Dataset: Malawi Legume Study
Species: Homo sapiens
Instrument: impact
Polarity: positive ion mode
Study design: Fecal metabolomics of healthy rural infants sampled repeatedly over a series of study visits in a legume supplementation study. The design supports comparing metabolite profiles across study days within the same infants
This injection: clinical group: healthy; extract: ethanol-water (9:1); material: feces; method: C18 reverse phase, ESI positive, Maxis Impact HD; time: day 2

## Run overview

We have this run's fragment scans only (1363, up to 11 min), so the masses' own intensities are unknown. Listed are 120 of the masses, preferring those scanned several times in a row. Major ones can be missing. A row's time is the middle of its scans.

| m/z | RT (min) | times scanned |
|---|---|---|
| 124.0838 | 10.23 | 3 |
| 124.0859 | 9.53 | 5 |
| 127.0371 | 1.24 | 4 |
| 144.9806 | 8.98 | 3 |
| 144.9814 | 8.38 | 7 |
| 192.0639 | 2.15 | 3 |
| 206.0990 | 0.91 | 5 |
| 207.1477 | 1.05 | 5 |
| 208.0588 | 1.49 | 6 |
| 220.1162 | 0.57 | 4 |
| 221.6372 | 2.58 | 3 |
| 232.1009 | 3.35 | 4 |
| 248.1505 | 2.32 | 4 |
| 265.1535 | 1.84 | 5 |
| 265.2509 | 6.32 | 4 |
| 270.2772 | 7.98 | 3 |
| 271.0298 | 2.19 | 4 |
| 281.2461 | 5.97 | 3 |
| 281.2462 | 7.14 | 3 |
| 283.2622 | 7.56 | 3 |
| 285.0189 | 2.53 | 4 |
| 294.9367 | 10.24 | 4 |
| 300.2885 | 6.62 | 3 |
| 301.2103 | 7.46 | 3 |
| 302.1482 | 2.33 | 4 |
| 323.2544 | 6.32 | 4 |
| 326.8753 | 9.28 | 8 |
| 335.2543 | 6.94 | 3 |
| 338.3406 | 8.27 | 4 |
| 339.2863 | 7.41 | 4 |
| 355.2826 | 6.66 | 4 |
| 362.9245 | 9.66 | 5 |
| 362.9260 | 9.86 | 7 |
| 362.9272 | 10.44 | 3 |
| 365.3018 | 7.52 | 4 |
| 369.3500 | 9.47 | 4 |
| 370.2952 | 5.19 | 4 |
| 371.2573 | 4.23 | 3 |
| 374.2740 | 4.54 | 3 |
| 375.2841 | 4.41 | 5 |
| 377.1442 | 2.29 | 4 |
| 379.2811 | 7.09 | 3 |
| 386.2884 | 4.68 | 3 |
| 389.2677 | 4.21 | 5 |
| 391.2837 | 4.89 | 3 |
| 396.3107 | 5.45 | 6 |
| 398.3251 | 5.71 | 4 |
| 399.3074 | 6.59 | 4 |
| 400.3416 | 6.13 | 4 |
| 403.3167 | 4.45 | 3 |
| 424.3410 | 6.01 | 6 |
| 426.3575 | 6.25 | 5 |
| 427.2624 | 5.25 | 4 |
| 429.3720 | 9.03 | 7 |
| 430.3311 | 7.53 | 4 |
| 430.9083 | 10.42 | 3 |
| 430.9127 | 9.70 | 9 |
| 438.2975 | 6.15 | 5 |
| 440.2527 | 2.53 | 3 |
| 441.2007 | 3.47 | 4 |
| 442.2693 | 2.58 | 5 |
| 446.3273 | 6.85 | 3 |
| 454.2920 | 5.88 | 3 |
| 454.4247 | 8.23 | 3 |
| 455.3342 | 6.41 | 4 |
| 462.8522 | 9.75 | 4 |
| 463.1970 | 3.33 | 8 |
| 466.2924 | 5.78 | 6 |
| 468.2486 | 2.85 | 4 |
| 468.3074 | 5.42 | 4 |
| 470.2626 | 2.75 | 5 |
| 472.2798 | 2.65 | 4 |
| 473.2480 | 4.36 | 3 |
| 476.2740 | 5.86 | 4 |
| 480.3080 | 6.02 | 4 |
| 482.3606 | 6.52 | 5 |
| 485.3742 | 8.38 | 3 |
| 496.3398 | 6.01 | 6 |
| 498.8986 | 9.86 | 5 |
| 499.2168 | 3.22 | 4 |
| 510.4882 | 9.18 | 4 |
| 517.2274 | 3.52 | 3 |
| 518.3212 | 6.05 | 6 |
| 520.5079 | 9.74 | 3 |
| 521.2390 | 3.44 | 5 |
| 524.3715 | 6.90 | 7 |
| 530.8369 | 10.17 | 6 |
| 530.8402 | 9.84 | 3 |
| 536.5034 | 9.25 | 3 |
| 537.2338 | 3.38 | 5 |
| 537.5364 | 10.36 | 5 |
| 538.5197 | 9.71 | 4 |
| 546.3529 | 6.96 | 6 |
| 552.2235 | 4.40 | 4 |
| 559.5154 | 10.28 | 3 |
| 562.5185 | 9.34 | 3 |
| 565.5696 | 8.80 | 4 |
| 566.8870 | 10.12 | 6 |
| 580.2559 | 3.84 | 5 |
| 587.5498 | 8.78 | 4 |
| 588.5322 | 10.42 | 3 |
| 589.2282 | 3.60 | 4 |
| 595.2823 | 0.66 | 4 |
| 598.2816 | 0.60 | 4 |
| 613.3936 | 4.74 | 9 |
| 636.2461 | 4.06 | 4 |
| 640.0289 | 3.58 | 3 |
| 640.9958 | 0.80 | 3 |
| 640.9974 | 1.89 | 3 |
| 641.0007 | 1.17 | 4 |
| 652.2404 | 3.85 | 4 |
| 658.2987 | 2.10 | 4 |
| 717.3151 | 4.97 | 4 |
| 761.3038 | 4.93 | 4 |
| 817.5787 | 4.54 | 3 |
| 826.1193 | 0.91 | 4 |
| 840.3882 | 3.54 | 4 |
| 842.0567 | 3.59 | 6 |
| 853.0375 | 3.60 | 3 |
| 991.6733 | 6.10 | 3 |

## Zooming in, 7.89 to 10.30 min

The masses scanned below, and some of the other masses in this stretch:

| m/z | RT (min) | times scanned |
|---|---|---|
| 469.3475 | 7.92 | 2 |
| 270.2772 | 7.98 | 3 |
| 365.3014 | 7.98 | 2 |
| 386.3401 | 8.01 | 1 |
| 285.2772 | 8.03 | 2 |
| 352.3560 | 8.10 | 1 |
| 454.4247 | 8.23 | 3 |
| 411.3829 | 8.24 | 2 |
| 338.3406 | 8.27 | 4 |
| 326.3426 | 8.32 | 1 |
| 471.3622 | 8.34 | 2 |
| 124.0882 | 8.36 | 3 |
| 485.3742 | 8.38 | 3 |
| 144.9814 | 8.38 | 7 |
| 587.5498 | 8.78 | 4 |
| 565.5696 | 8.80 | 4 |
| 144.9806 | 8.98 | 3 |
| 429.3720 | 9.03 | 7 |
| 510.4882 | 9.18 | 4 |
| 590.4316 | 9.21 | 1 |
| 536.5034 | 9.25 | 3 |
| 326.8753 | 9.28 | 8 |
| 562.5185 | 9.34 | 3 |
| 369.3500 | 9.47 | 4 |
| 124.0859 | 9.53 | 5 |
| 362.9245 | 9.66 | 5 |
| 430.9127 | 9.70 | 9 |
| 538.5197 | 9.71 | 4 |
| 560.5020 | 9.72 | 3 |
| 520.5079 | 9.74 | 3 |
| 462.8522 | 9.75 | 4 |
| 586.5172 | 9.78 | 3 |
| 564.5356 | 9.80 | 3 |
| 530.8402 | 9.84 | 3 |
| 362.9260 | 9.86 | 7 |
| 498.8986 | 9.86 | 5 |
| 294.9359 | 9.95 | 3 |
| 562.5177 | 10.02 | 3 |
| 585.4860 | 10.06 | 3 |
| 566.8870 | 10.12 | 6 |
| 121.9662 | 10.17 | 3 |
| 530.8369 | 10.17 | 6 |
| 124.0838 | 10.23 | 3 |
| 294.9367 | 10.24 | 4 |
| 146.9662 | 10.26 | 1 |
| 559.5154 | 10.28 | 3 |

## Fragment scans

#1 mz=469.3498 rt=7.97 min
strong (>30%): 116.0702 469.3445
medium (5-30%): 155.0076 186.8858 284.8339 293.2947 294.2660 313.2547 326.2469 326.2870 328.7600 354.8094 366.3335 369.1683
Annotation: By mass alone: 116.0702 C5H10NO2+.

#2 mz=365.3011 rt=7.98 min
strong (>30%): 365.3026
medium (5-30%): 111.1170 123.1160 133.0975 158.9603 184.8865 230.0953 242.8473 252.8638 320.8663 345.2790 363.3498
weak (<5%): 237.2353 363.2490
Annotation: Best ion formula, uncertain: C21H42NaO3+. This ion alone may not settle the call.

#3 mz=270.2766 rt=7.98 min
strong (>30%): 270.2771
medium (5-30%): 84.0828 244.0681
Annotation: The ion is C17H36NO+. A better scan would help confirm this.

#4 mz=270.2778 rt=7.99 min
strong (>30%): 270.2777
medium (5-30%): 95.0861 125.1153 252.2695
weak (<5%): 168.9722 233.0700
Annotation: The ion is C17H36NO+.

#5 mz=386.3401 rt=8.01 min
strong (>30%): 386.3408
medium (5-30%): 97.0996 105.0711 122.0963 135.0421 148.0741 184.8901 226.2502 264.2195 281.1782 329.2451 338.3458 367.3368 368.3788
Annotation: Best ion formula, uncertain: C26H44NO+.

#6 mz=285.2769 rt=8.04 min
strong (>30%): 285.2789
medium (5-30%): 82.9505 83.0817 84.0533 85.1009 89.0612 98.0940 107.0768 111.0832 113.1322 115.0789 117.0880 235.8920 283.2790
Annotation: C18H37O2+; most likely C18H36O2 as [M+H]+. No structure assigned.

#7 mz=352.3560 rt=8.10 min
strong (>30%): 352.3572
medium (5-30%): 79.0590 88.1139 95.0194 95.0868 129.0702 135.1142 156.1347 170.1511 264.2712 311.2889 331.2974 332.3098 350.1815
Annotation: By mass alone: 129.0702 C10H9+.

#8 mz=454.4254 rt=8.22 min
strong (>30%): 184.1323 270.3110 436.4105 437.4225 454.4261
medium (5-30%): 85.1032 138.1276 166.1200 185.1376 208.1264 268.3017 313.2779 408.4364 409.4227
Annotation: Best ion formula, uncertain: C28H56NO3+.

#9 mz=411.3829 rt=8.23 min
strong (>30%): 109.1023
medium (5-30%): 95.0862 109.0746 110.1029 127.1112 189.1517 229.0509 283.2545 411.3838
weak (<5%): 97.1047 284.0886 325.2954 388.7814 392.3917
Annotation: Best ion formula, uncertain: C26H51O3+. A better scan would help confirm this.

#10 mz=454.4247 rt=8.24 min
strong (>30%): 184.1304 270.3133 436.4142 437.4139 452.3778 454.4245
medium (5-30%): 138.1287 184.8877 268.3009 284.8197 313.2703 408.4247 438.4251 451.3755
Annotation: The ion is C28H56NO3+. A better scan would help confirm this.

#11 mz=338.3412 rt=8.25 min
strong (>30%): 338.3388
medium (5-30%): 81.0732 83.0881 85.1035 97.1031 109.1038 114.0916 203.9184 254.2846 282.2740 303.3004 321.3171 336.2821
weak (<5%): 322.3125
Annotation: The ion is C22H44NO+.

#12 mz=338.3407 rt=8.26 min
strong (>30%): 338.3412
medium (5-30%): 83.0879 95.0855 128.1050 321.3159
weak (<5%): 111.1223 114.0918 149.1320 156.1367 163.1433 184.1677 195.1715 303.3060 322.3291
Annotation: The ion is C22H44NO+. A better scan would help confirm this.

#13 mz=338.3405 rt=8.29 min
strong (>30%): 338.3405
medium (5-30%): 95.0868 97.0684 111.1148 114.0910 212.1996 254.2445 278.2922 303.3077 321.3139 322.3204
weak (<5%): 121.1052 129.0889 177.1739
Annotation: Likely the lipid FA 22:1 amide (C22H43NO, [M+H]+).

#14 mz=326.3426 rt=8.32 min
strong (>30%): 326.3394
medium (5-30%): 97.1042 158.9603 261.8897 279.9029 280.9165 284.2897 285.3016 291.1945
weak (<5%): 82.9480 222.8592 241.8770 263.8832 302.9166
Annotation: Best ion formula, uncertain: C21H44NO+. A better scan would help confirm this.

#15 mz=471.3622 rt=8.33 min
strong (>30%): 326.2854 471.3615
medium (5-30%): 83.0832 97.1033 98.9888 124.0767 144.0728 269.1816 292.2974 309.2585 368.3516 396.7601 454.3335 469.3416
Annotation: Neutral losses: NH3 to 454.3335.

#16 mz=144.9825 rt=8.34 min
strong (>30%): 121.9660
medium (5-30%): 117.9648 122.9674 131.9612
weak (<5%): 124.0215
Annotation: Best ion formula, uncertain: C5H2N2NaS+. A better scan would help confirm this. Some main peaks are unassigned, so the spectrum may be mixed.

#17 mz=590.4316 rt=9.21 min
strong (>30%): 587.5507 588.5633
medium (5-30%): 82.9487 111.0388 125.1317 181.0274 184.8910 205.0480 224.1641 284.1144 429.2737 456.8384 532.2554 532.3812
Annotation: By mass alone: 125.1317 C9H17+.

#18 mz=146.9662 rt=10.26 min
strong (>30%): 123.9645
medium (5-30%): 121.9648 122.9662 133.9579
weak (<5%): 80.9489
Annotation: Likely inorganic or metal-containing ion.

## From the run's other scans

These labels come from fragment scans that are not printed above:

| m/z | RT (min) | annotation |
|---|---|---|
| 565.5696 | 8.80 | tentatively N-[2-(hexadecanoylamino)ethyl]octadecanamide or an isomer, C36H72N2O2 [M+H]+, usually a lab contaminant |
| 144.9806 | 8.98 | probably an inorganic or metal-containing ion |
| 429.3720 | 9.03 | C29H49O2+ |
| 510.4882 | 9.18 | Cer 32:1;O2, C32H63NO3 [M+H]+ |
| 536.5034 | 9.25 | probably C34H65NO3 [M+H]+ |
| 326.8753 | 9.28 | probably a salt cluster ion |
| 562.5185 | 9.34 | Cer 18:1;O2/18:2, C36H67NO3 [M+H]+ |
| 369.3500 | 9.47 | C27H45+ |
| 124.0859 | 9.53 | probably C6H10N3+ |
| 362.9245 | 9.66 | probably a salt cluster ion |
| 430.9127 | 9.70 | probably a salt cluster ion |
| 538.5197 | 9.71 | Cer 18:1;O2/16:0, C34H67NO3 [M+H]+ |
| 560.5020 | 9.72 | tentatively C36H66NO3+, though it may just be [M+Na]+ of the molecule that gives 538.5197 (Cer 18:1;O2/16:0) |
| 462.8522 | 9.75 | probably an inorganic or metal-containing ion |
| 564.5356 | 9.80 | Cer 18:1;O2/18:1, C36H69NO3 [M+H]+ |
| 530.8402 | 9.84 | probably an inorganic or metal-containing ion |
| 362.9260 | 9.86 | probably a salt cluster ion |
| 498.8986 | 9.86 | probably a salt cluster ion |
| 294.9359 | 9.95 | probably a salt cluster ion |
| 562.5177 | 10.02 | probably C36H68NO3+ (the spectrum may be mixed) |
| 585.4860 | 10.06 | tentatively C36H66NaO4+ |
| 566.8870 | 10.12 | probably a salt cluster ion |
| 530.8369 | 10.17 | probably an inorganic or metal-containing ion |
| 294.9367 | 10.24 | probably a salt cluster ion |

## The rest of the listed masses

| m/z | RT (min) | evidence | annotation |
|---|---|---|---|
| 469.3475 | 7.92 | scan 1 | unassigned |
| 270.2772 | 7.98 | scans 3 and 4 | probably C17H36NO+ |
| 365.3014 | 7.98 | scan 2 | tentatively C21H42NaO3+ |
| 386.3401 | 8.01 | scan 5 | tentatively C26H44NO+ |
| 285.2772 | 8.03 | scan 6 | probably C18H36O2 [M+H]+ |
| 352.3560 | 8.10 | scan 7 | unassigned |
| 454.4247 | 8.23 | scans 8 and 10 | tentatively C28H56NO3+ |
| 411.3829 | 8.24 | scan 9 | tentatively C26H51O3+ |
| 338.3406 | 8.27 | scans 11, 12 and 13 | likely FA 22:1 amide, C22H43NO [M+H]+, usually a lab contaminant |
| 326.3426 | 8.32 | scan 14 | tentatively C21H44NO+ |
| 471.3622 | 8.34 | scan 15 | unassigned |
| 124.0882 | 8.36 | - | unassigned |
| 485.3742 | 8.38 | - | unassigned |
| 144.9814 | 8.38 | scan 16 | tentatively C5H2N2NaS+ (the spectrum may be mixed) |
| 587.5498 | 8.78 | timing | probably [M+Na]+ of the molecule that gives 565.5696 (tentatively N-[2-(hexadecanoylamino)ethyl]octadecanamide or an isomer), usually a lab contaminant |
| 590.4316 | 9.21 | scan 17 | unassigned |
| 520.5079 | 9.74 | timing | probably [M+H-H2O]+ of the molecule that gives 538.5197 (Cer 18:1;O2/16:0) |
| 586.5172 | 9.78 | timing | probably [M+Na]+ of the molecule that gives 564.5356 (Cer 18:1;O2/18:1) |
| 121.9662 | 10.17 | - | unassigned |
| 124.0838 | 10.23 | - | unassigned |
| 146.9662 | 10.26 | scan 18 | probably an inorganic or metal-containing ion |
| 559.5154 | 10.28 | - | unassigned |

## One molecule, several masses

- At 8.80 min, 2 masses probably come from one molecule, tentatively N-[2-(hexadecanoylamino)ethyl]octadecanamide or an isomer (C36H72N2O2), usually a lab contaminant: 565.5696 [M+H]+ and 587.5498 [M+Na]+.
- At 9.71 min, 2 masses probably come from one molecule, Cer 18:1;O2/16:0 (C34H67NO3): 538.5197 [M+H]+ and 520.5079 [M+H-H2O]+.
- At 9.80 min, 2 masses probably come from one molecule, Cer 18:1;O2/18:1 (C36H69NO3): 564.5356 [M+H]+ and 586.5172 [M+Na]+.